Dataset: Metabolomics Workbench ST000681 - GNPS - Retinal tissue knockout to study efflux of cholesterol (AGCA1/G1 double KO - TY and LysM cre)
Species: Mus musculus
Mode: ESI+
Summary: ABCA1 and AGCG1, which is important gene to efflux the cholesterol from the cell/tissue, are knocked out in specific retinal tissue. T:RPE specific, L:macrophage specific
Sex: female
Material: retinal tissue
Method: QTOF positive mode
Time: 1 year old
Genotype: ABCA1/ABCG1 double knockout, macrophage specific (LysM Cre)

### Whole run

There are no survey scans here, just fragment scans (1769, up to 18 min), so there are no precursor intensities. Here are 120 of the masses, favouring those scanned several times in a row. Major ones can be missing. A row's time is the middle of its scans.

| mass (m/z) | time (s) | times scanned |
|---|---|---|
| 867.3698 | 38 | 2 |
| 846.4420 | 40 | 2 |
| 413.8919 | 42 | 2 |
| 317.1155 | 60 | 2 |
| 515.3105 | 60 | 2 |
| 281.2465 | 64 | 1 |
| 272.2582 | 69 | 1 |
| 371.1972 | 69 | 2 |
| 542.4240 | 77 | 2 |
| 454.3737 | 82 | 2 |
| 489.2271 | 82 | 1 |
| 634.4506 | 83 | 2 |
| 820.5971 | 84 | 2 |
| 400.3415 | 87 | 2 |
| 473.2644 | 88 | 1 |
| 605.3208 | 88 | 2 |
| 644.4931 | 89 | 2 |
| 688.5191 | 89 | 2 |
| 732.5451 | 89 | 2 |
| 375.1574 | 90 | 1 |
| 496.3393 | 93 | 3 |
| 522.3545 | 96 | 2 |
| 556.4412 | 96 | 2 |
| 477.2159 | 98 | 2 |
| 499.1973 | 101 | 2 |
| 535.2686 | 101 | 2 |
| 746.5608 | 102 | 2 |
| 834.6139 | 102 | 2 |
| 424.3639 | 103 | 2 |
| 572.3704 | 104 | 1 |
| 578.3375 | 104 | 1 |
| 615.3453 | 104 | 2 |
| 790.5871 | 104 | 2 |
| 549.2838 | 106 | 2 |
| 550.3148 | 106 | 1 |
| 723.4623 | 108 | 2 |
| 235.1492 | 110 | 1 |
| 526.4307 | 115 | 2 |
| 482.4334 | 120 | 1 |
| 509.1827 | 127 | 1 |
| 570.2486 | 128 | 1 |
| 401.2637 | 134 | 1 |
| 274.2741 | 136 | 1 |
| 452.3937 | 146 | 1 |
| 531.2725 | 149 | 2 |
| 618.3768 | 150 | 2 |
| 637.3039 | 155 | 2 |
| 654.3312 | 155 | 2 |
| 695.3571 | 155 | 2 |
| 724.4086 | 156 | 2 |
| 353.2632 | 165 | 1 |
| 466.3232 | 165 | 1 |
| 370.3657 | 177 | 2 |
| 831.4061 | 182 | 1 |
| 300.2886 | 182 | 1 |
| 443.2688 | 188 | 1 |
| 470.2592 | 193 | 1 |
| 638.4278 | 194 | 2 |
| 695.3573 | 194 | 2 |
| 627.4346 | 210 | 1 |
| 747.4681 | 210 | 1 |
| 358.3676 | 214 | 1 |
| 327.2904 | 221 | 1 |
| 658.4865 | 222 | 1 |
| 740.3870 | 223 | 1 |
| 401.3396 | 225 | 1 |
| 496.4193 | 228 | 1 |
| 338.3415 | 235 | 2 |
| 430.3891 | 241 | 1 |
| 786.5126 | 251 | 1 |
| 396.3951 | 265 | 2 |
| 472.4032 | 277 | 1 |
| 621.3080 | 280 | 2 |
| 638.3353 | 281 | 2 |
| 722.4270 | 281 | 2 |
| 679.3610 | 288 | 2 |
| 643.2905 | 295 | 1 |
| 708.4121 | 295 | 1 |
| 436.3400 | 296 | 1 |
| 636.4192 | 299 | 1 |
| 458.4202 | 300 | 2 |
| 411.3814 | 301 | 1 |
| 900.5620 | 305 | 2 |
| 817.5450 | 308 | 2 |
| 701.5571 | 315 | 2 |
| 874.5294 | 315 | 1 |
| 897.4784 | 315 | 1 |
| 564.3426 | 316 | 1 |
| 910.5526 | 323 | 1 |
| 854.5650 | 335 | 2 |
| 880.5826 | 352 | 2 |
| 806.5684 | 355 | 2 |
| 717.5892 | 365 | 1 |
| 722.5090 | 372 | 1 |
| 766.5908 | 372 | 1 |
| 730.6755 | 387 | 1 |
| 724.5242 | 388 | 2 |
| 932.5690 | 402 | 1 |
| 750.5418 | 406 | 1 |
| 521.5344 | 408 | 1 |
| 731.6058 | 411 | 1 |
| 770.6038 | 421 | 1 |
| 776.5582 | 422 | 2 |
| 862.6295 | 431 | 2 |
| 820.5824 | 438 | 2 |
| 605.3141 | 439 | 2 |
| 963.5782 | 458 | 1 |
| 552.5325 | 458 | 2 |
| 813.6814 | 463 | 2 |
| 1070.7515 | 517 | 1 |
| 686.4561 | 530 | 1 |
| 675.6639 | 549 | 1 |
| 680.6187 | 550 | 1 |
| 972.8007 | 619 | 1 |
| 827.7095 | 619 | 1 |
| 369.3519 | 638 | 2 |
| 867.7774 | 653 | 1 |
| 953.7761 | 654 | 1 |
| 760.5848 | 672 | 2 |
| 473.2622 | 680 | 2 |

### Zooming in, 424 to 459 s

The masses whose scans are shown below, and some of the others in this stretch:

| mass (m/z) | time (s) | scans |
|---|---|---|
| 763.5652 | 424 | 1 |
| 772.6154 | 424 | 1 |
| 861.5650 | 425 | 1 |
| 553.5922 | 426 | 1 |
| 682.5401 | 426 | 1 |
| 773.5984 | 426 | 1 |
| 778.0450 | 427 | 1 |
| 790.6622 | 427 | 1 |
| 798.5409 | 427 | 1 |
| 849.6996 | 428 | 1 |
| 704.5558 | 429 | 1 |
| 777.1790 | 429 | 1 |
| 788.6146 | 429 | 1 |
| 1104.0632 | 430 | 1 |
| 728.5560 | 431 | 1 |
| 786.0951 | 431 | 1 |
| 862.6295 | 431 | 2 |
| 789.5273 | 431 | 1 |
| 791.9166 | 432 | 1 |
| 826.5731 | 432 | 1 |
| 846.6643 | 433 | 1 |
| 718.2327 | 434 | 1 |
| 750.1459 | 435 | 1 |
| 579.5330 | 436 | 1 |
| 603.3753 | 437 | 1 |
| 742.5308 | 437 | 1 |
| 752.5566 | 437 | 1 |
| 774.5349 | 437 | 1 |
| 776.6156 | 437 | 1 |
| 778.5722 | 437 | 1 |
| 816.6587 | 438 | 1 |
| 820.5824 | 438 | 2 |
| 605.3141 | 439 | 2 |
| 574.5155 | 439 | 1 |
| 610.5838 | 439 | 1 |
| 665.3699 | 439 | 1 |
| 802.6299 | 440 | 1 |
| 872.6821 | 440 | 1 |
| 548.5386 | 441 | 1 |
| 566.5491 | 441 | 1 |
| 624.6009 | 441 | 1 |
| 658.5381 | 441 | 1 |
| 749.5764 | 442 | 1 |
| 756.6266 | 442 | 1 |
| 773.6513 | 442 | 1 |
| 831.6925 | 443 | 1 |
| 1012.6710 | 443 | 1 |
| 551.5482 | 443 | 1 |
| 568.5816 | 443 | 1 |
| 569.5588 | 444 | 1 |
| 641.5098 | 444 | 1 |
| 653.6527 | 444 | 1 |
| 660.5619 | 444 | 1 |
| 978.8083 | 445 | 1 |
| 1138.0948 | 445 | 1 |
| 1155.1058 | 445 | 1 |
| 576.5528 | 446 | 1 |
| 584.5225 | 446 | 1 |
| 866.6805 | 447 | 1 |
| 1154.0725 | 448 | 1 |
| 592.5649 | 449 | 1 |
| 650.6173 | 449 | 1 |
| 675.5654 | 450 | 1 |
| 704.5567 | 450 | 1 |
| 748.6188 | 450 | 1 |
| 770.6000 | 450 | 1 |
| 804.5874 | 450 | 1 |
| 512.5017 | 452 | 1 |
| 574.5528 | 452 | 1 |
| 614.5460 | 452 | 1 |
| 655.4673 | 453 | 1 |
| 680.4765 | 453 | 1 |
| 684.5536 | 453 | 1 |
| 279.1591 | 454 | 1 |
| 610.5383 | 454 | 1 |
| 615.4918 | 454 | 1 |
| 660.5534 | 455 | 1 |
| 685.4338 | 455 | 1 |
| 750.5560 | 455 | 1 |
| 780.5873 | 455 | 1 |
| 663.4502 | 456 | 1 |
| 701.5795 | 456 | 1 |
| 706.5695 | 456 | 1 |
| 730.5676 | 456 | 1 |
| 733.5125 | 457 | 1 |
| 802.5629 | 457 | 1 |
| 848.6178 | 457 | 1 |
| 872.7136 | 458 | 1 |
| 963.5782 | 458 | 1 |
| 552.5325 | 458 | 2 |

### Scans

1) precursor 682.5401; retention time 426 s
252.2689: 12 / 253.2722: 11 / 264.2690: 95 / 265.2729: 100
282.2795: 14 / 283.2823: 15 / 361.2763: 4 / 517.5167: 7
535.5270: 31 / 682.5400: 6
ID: Tentative composition C40H76NO5S+. (p = 0.51).
Chance of each structure for C40H75NO5S [M+H]+: CCCCCC=CCC=CCCCCCCCCCCCC(=O)NC(CS(=O)(=O)O)C(O)C=CCCCCCCCCCCCCC (0.16); none of these (0.84)
Peak formulas, by exact mass: 682.5400 C40H76NO5S+ (precursor); 282.2795 C18H36NO+; 264.2690 C18H34N+; 252.2689 C17H34N+

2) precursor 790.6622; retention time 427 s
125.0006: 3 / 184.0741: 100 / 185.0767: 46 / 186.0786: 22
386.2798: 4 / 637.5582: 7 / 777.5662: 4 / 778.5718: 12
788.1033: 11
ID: [M+H]+ of PC O-37:0, C45H92NO7P (rule-based lipid annotation).
Peak formulas, by exact mass: 637.5582 C36H78O6P+; 184.0741 C5H15NO4P+

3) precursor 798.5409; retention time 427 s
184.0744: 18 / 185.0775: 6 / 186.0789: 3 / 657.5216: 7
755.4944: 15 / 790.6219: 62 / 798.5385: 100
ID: The ion is C45H78NNaO7P+. Another ion of the same compound would help confirm this.

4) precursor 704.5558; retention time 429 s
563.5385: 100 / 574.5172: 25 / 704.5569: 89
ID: The ion is C39H79NO7P+. (p = 0.99).
Peak formulas, by exact mass: 704.5569 C39H79NO7P+ (precursor); 563.5385 C37H71O3+

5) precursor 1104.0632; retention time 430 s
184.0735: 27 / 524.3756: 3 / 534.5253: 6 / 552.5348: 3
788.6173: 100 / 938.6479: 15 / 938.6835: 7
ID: Tentative composition C70H139N2O6+. This scan alone may not settle the call. Much of the strong signal is not assigned to this ion.

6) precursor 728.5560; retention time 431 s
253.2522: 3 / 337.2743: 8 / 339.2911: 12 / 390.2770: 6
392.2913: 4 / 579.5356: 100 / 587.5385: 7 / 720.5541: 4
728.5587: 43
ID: The ion is C41H79NO7P+. (p = 0.99).
Peak formulas, by exact mass: 728.5587 C41H79NO7P+ (precursor); 587.5385 C39H71O3+; 579.5356 C37H71O4+; 392.2913 C20H43NO4P+; 390.2770 C20H41NO4P+; 339.2911 C21H39O3+; 337.2743 C21H37O3+

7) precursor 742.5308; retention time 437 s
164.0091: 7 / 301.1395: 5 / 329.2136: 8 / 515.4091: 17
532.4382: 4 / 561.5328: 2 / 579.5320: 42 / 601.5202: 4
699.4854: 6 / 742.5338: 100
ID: Probably PE 34:0, C39H78NO8P, as [M+Na]+. (p = 0.86).
Peak formulas, by exact mass: 742.5338 C39H78NNaO8P+ (precursor); 601.5202 C37H70NaO4+; 532.4382 C31H59NNaO4+; 329.2136 C21H29O3+; 164.0091 C2H8NNaO4P+

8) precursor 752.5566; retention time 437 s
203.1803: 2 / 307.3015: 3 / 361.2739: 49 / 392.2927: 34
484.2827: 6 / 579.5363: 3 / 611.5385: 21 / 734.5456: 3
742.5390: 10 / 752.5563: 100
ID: The ion is C43H79NO7P+. (p = 0.99).
Peak formulas, by exact mass: 752.5563 C43H79NO7P+ (precursor); 611.5385 C41H71O3+; 579.5363 C37H71O4+; 484.2827 C25H43NO6P+; 392.2927 C20H43NO4P+; 361.2739 C23H37O3+; 307.3015 C21H39O+; 203.1803 C15H23+

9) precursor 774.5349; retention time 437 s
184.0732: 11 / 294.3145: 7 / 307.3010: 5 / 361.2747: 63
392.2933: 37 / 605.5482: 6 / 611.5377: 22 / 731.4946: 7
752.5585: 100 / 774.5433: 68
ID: The ion is C43H78NNaO7P+. Another ion of the same compound would help confirm this. (p = 0.93).
Peak formulas, by exact mass: 774.5433 C43H78NNaO7P+ (precursor); 307.3010 C21H39O+

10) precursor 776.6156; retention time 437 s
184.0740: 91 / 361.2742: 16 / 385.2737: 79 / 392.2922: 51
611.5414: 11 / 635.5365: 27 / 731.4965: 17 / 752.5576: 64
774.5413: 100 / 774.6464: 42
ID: phosphatidylcholine; PC 35:0; C43H86NO8P; [M+H]+.
Peak formulas, by exact mass: 635.5365 C36H76O6P+; 611.5414 C41H71O3+; 392.2922 C20H43NO4P+; 361.2742 C23H37O3+; 184.0740 C5H15NO4P+

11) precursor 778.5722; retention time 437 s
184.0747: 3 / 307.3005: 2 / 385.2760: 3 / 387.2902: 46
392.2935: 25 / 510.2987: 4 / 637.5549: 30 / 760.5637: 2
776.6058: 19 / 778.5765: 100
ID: The ion is C45H81NO7P+. (p = 1.00).
Peak formulas, by exact mass: 778.5765 C45H81NO7P+ (precursor); 760.5637 C45H79NO6P+ loss of H2O; 510.2987 C27H45NO6P+; 392.2935 C20H43NO4P+; 387.2902 C25H39O3+; 385.2760 C25H37O3+; 307.3005 C21H39O+; 184.0747 C5H15NO4P+

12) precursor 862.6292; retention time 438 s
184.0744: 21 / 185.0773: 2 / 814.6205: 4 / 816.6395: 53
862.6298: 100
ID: Tentative composition C50H89NO8P+.

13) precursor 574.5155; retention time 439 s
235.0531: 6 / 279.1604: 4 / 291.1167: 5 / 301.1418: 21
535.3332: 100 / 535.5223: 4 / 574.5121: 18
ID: Tentative composition C35H69NNaO3+. Another ion of the same compound would help confirm this. Much of the strong signal is not assigned to this ion.

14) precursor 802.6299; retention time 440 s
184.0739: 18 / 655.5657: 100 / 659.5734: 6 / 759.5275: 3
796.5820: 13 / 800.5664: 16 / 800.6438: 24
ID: Tentative composition C45H89NO8P+. (p = 0.65).
Peak formulas, by exact mass: 659.5734 C39H80O5P+; 655.5657 C43H75O4+; 184.0739 C5H15NO4P+

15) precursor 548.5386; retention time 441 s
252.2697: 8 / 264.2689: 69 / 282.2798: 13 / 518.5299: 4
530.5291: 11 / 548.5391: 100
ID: The ion is C36H70NO2+. (p = 1.00).
Peak formulas, by exact mass: 548.5391 C36H70NO2+ (precursor); 530.5291 C36H68NO+ loss of H2O; 518.5299 C35H68NO+ loss of CH2O; 282.2798 C18H36NO+; 264.2689 C18H34N+; 252.2697 C17H34N+

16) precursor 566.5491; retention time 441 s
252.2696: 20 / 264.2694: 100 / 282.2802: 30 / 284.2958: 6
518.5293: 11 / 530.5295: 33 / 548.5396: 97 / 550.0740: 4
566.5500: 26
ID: Cer 18:1;O2/18:0, C36H71NO3, [M+H]+; ceramide by its class-specific fragments.
Peak formulas, by exact mass: 566.5500 C36H72NO3+ (precursor); 548.5396 C36H70NO2+ loss of H2O; 530.5295 C36H68NO+ loss of 2 H2O; 518.5293 C35H68NO+ loss of CH4O2; 284.2958 C18H38NO+; 282.2802 C18H36NO+; 264.2694 C18H34N+; 252.2696 C17H34N+

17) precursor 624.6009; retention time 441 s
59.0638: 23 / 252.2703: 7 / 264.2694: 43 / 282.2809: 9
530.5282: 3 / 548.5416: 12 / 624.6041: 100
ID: Likely inorganic or metal-containing ion. This scan alone may not settle the call. (p = 0.78)

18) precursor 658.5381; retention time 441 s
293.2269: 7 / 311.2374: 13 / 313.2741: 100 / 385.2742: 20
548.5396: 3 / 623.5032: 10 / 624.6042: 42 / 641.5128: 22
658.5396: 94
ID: DG 16:0_22:6, C41H68O5, [M+NH4]+; diacylglycerol by its class-specific fragments.
Peak formulas, by exact mass: 658.5396 C41H72NO5+ (precursor); 641.5128 C41H69O5+ loss of NH3; 623.5032 C41H67O4+ loss of H2O + NH3; 385.2742 C25H37O3+; 313.2741 C19H37O3+; 311.2374 C22H31O+; 293.2269 C22H29+

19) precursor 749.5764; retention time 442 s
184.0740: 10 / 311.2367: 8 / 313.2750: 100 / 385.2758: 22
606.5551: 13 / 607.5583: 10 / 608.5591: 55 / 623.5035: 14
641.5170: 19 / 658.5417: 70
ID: Candidate ion formulas, none certain: C40H82N2O8P+ 0.13. Mass differences fit C2H8NO4P to 608.5591.

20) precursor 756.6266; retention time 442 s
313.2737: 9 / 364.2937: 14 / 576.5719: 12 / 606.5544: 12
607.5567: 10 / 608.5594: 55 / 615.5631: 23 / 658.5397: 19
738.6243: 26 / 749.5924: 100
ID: Tentative composition C44H87NO6P+. Another ion of the same compound would help confirm this.

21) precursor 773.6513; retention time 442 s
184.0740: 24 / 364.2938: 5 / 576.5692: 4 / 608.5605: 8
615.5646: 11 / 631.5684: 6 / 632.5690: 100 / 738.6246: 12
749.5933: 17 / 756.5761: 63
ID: Probably SM 39:1;O2, C44H89N2O6P, as [M+H]+. (p = 0.88).
Peak formulas, by exact mass: 184.0740 C5H15NO4P+

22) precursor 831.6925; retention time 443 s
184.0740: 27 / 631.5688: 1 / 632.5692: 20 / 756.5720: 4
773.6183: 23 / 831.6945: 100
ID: Probably SM 42:1;O3, C47H95N2O7P, as [M+H]+. This scan alone may not settle the call. (p = 0.76).
Peak formulas, by exact mass: 831.6945 C47H96N2O7P+ (precursor); 773.6183 C43H86N2O7P+ loss of C4H10; 184.0740 C5H15NO4P+

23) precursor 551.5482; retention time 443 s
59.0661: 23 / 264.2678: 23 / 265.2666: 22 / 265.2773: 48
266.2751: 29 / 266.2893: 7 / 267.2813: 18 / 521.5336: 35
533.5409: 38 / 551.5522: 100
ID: Candidate ion formulas, none certain: C35H71N2O2+ 0.61. The first would be C35H70N2O2 as [M+H]+. Under C35H71N2O2+: assigned ions: 533.5409 C35H69N2O+, 267.2813 C17H35N2+, 264.2678 C18H34N+. Mass differences fit H2O to 533.5409.

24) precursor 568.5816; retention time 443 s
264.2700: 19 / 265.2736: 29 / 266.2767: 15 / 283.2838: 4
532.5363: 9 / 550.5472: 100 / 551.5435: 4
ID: Candidate ion formulas, none certain: C40H74N+ 0.64.

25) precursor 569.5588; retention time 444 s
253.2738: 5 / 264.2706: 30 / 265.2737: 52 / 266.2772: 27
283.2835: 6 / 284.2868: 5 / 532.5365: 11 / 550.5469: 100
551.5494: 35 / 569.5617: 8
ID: Tentative composition C35H73N2O3+. (p = 0.51).
Peak formulas, by exact mass: 569.5617 C35H73N2O3+ (precursor); 264.2706 C18H34N+

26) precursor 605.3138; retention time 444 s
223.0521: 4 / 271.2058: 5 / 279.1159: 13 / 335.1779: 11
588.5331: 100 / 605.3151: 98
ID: The ion is C33H51O6P2+.

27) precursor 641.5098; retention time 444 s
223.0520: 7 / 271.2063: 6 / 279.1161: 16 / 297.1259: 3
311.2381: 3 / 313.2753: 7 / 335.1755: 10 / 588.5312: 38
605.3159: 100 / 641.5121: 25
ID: Comes out with scan 18, and the two masses fit one molecule, C41H68O5, as [M+NH4]+ there and [M+H]+ here. The ion is then C41H69O5+.

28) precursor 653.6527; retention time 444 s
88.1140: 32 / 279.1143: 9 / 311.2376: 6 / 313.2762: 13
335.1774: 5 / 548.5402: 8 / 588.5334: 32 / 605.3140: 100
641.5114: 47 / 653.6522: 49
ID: Likely inorganic or metal-containing ion. This scan alone may not settle the call. (p = 0.76)

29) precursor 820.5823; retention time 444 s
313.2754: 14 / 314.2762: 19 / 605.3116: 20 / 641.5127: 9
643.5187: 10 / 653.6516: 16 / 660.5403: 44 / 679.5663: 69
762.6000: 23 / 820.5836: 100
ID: Comes out with scan 10, and together they fit one molecule, C43H86NO8P, as [M+H]+ there and [M+2Na-H]+ here. Without that clue: Tentative composition C47H83NO8P+.

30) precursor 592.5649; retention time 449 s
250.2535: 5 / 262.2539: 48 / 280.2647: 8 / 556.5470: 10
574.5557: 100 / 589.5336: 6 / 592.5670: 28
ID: Tentatively the lipid Cer 38:2;O2 (C38H73NO3, [M+H]+). (p = 0.59).
Peak formulas, by exact mass: 592.5670 C38H74NO3+ (precursor); 574.5557 C38H72NO2+ loss of H2O; 556.5470 C38H70NO+ loss of 2 H2O; 280.2647 C18H34NO+; 262.2539 C18H32N+; 250.2535 C17H32N+

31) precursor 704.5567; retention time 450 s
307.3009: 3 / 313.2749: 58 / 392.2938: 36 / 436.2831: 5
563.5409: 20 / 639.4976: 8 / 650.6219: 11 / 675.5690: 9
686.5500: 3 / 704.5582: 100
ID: The ion is C39H79NO7P+. (p = 1.00).
Peak formulas, by exact mass: 704.5582 C39H79NO7P+ (precursor); 686.5500 C39H77NO6P+ loss of H2O; 639.4976 C37H70NO5P+•; 563.5409 C37H71O3+; 436.2831 C21H43NO6P+; 392.2938 C20H43NO4P+; 313.2749 C19H37O3+; 307.3009 C21H39O+

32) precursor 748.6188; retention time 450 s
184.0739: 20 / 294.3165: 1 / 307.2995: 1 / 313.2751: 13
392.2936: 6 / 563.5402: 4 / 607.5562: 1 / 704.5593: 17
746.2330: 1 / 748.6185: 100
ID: Level 3: PC O-34:0 | C42H86NO7P | [M+H]+.
Peak formulas, by exact mass: 748.6185 C42H87NO7P+ (precursor); 704.5593 C39H79NO7P+ loss of C3H8; 563.5402 C37H71O3+; 313.2751 C19H37O3+; 307.2995 C21H39O+; 294.3165 C20H40N+; 184.0739 C5H15NO4P+

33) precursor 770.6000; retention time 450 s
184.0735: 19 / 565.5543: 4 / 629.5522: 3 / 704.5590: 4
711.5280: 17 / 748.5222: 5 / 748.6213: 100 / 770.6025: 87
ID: Appears at about the same time as scan 32, and the two masses fit one molecule, C42H86NO7P, as [M+H]+ there and [M+Na]+ here. That would make the ion C42H86NNaO7P+.

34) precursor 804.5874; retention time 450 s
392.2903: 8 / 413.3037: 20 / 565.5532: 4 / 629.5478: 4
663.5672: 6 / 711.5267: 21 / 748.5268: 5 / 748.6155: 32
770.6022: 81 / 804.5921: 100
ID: The ion is C47H83NO7P+. This scan alone may not settle the call.

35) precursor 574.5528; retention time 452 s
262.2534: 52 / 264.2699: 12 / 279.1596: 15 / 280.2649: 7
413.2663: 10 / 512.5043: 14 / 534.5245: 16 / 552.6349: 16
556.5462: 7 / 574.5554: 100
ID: Tentatively the lipid Cer 38:2;O2 (C38H73NO3, [M+H-H2O]+). (p = 0.63).
Peak formulas, by exact mass: 574.5554 C38H72NO2+ (precursor); 556.5462 C38H70NO+ loss of H2O; 534.5245 C35H68NO2+ loss of C3H4; 280.2649 C18H34NO+; 264.2699 C18H34N+; 262.2534 C18H32N+

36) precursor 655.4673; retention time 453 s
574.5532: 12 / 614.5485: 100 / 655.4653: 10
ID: The ion is C37H68O7P+. This scan alone may not settle the call. Much of the strong signal is not assigned to this ion.

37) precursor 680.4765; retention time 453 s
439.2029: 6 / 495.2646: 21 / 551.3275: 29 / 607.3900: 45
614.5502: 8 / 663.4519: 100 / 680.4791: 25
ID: [M+NH4]+ of C42H63O4P; best candidate, uncertain: Tris(2,4-di-tert-butylphenyl)phosphate, CC(C)(C)c1ccc(OP(=O)(Oc2ccc(C(C)(C)C)cc2C(C)(C)C)Oc2ccc(C(C)(C)C)cc2C(C)(C)C)c(C(C)(C)C)c1. (p = 0.62). Class: Organic phosphoric acids and derivatives.
Chance of each structure for C42H63O4P [M+NH4]+: Tris(2,4-di-tert-butylphenyl)phosphate, CC(C)(C)c1ccc(OP(=O)(Oc2ccc(C(C)(C)C)cc2C(C)(C)C)Oc2ccc(C(C)(C)C)cc2C(C)(C)C)c(C(C)(C)C)c1 (0.62); tris(3,5-ditert-butylphenyl) phosphate, CC(C)(C)c1cc(OP(=O)(Oc2cc(C(C)(C)C)cc(C(C)(C)C)c2)Oc2cc(C(C)(C)C)cc(C(C)(C)C)c2)cc(C(C)(C)C)c1 (0.04); none of these (0.34)
Peak formulas, by exact mass: 680.4791 C42H67NO4P+ (precursor); 663.4519 C42H64O4P+ loss of NH3; 607.3900 C38H56O4P+ loss of C4H11N; 551.3275 C34H48O4P+; 495.2646 C30H40O4P+; 439.2029 C26H32O4P+

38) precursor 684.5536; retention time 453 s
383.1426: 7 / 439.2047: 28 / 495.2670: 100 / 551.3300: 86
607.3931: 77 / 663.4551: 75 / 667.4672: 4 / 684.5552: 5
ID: The ion is C43H74NO5+. This scan alone may not settle the call. Much of the strong signal is not assigned to this ion.

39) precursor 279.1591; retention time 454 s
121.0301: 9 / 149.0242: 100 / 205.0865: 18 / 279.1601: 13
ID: [M+H]+ of C16H22O4; a weak lead is Dibutyl phthalate, CCCCOC(=O)c1ccccc1C(=O)OCCCC or something close to it. (p = 0.52). Class: Benzene and substituted derivatives.
Peak formulas, by exact mass: 279.1601 C16H23O4+ (precursor); 205.0865 C12H13O3+ loss of C4H10O; 149.0242 C8H5O3+

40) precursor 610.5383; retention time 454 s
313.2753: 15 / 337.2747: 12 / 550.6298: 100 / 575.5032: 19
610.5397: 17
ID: The ion is C37H72NO5+. Much of the strong signal is not assigned to this ion.

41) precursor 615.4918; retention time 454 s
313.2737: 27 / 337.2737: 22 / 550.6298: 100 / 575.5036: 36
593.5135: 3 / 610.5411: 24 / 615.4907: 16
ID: Tentative composition C37H68NaO5+.

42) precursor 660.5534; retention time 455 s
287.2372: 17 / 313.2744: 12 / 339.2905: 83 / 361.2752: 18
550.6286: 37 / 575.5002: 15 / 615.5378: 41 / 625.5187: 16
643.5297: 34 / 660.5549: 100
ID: Level 3: DG 18:1_20:4 | C41H70O5 | [M+NH4]+.
Peak formulas, by exact mass: 660.5549 C41H74NO5+ (precursor); 643.5297 C41H71O5+ loss of NH3; 625.5187 C41H69O4+ loss of H2O + NH3; 615.5378 C40H71O4+ loss of CH3NO; 361.2752 C23H37O3+; 339.2905 C21H39O3+; 313.2744 C19H37O3+; 287.2372 C20H31O+

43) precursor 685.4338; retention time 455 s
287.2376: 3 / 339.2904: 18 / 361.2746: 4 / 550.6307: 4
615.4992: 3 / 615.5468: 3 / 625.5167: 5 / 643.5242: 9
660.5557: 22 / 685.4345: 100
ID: Appears at about the same time as scan 37, and together they fit one molecule, C42H63O4P, as [M+NH4]+ there and [M+Na]+ here. So this ion is probably C42H63NaO4P+.

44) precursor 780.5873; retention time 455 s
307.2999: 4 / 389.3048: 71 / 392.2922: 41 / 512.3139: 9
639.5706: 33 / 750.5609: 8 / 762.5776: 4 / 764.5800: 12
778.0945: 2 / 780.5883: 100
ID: Tentatively the lipid PE O-40:5 (C45H82NO7P, [M+H]+). (p = 0.52).
Peak formulas, by exact mass: 780.5883 C45H83NO7P+ (precursor); 762.5776 C45H81NO6P+ loss of H2O; 750.5609 C44H79O7P+•; 639.5706 C43H75O3+; 512.3139 C27H47NO6P+; 392.2922 C20H43NO4P+; 389.3048 C25H41O3+; 307.2999 C21H39O+

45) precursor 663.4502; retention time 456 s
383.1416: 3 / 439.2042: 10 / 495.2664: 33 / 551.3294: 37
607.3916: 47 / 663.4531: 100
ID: Elutes with scan 37, and the two masses fit one molecule, C42H63O4P, as [M+NH4]+ there and [M+H]+ here. Tris(2,4-di-tert-butylphenyl)phosphate, C42H63O4P, [M+H]+, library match (level 2). SMILES CC(C)(C)c1ccc(OP(=O)(Oc2ccc(C(C)(C)C)cc2C(C)(C)C)Oc2ccc(C(C)(C)C)cc2C(C)(C)C)c(C(C)(C)C)c1.
Peak formulas, by exact mass: 663.4531 C42H64O4P+ (precursor); 607.3916 C38H56O4P+ loss of C4H8; 551.3294 C34H48O4P+; 495.2664 C30H40O4P+; 439.2042 C26H32O4P+; 383.1416 C22H24O4P+

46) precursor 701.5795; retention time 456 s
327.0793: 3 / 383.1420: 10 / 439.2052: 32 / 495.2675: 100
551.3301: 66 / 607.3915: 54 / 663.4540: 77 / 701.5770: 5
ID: The ion is C43H77N2O5+. Another ion of the same compound would help confirm this. Much of the strong signal is not assigned to this ion.

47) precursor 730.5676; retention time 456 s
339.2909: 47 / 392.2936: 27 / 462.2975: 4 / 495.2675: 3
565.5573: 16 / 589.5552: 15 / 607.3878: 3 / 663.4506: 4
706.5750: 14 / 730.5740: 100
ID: Tentatively the lipid PE O-36:2 (C41H80NO7P, [M+H]+). (p = 0.52).
Peak formulas, by exact mass: 730.5740 C41H81NO7P+ (precursor); 589.5552 C39H73O3+; 565.5573 C37H73O3+; 462.2975 C23H45NO6P+; 392.2936 C20H43NO4P+; 339.2909 C21H39O3+

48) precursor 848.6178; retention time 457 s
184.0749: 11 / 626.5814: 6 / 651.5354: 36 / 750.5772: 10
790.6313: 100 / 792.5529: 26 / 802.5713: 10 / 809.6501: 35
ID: Tentative composition C49H87NO8P+.

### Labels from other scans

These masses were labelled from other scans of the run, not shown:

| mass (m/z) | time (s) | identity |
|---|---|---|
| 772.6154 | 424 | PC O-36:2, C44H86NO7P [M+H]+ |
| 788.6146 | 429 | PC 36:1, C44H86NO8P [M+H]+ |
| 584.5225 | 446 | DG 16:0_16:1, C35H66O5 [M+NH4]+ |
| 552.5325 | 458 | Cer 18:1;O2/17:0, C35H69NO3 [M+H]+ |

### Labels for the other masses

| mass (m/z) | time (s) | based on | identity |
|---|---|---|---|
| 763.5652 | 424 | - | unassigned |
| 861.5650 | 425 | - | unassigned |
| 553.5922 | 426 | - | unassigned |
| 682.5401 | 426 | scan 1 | tentatively C40H76NO5S+ |
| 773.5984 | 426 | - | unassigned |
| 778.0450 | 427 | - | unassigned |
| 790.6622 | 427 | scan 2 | PC O-37:0, C45H92NO7P [M+H]+ |
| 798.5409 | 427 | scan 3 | probably C45H78NNaO7P+ |
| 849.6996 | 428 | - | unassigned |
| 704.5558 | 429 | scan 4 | C39H79NO7P+ |
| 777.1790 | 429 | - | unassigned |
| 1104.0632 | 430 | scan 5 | tentatively C70H139N2O6+ (the spectrum may be mixed) |
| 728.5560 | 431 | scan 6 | C41H79NO7P+ |
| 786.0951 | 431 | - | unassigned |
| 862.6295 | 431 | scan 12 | tentatively C50H89NO8P+ |
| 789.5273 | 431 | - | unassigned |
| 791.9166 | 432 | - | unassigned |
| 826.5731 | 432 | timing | probably [M+K]+ of the molecule that gives 788.6146 (PC 36:1) |
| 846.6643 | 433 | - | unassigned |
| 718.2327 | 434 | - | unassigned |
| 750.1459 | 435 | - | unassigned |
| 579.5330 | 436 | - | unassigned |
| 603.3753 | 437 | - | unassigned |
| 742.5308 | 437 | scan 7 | likely PE 34:0, C39H78NO8P [M+Na]+ |
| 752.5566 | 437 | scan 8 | C43H79NO7P+ |
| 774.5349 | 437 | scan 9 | probably C43H78NNaO7P+ |
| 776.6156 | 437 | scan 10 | PC 35:0, C43H86NO8P [M+H]+ |
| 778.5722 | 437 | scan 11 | C45H81NO7P+ |
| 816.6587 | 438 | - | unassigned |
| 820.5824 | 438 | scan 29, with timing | tentatively C47H83NO8P+, though it may just be [M+2Na-H]+ of the molecule that gives 776.6156 (PC 35:0) |
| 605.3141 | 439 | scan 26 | probably C33H51O6P2+ |
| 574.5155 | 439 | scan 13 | tentatively C35H69NNaO3+ (the spectrum may be mixed) |
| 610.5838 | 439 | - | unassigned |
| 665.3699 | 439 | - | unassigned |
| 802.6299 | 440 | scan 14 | tentatively C45H89NO8P+ |
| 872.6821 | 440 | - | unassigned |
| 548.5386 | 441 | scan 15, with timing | probably [M+H-H2O]+ of the molecule that gives 566.5491 (Cer 18:1;O2/18:0) |
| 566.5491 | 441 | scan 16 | Cer 18:1;O2/18:0, C36H71NO3 [M+H]+ |
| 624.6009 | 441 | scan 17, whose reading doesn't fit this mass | unassigned |
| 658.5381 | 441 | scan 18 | DG 16:0_22:6, C41H68O5 [M+NH4]+ |
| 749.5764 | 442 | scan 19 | unassigned |
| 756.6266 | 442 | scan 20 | tentatively C44H87NO6P+ |
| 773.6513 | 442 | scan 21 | likely SM 39:1;O2, C44H89N2O6P [M+H]+ |
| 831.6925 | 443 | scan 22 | likely SM 42:1;O3, C47H95N2O7P [M+H]+ |
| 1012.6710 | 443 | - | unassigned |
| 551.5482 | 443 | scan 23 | unassigned |
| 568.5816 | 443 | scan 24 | unassigned |
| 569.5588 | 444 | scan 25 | tentatively C35H73N2O3+ |
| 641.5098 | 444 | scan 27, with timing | probably [M+H]+ of the molecule that gives 658.5381 (DG 16:0_22:6) |
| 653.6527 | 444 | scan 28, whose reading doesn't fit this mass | unassigned |
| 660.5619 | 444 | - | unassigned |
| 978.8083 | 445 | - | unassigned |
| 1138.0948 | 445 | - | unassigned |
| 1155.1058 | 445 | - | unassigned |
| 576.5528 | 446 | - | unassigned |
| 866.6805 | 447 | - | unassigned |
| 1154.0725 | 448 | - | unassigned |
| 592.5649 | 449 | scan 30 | tentatively Cer 38:2;O2, C38H73NO3 [M+H]+ |
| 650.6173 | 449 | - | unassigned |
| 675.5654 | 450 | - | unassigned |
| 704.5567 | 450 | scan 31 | C39H79NO7P+ |
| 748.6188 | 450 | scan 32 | PC O-34:0, C42H86NO7P [M+H]+ |
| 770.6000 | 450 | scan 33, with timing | probably [M+Na]+ of the molecule that gives 748.6188 (PC O-34:0) |
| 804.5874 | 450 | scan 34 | probably C47H83NO7P+ |
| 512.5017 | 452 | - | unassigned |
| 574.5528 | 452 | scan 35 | tentatively Cer 38:2;O2, C38H73NO3 [M+H-H2O]+ |
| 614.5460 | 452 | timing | probably [M+Na]+ of the molecule that gives 592.5649 (tentatively Cer 38:2;O2) |
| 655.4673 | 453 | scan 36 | probably C37H68O7P+ (the spectrum may be mixed) |
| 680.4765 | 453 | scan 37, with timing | probably [M+NH4]+ of the molecule that gives 663.4502 (putatively Tris(2,4-di-tert-butylphenyl)phosphate), usually a lab contaminant |
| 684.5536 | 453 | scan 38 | probably C43H74NO5+ (the spectrum may be mixed) |
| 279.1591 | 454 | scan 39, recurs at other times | tentatively Dibutyl phthalate or an isomer, C16H22O4 [M+H]+, usually a lab contaminant (perhaps background, or a peak's tail) |
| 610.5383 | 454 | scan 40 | probably C37H72NO5+ (the spectrum may be mixed) |
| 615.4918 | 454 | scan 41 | tentatively C37H68NaO5+ |
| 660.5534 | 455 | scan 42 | DG 18:1_20:4, C41H70O5 [M+NH4]+ |
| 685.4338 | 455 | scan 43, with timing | probably [M+Na]+ of the molecule that gives 663.4502 (putatively Tris(2,4-di-tert-butylphenyl)phosphate), usually a lab contaminant |
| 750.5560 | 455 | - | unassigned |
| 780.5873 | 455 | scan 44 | tentatively PE O-40:5, C45H82NO7P [M+H]+ |
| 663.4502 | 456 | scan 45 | putatively Tris(2,4-di-tert-butylphenyl)phosphate, C42H63O4P [M+H]+, usually a lab contaminant |
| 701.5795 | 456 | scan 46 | probably C43H77N2O5+ (the spectrum may be mixed) |
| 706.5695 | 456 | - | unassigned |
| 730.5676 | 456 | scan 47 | tentatively PE O-36:2, C41H80NO7P [M+H]+ |
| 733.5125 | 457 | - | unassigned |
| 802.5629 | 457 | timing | probably [M+Na]+ of the molecule that gives 780.5873 (tentatively PE O-40:5) |
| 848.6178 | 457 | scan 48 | tentatively C49H87NO8P+ |
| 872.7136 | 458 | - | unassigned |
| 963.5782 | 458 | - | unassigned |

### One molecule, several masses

- At 429 s, 2 masses probably come from one molecule, PC 36:1 (C44H86NO8P): 788.6146 [M+H]+ and 826.5731 [M+K]+.
- At 441 s, 2 masses probably come from one molecule, Cer 18:1;O2/18:0 (C36H71NO3): 566.5491 [M+H]+ and 548.5386 [M+H-H2O]+.
- At 441 s, 2 masses probably come from one molecule, DG 16:0_22:6 (C41H68O5): 658.5381 [M+NH4]+ and 641.5098 [M+H]+.
- At 449 s, 2 masses probably come from one molecule, tentatively Cer 38:2;O2 (C38H73NO3): 592.5649 [M+H]+ and 614.5460 [M+Na]+.
- At 450 s, 2 masses probably come from one molecule, PC O-34:0 (C42H86NO7P): 748.6188 [M+H]+ and 770.6000 [M+Na]+.
- At 455 s, 2 masses probably come from one molecule, tentatively PE O-40:5 (C45H82NO7P): 780.5873 [M+H]+ and 802.5629 [M+Na]+.
- At 456 s, 3 masses probably come from one molecule, putatively Tris(2,4-di-tert-butylphenyl)phosphate (C42H63O4P), usually a lab contaminant: 663.4502 [M+H]+, 685.4338 [M+Na]+ and 680.4765 [M+NH4]+.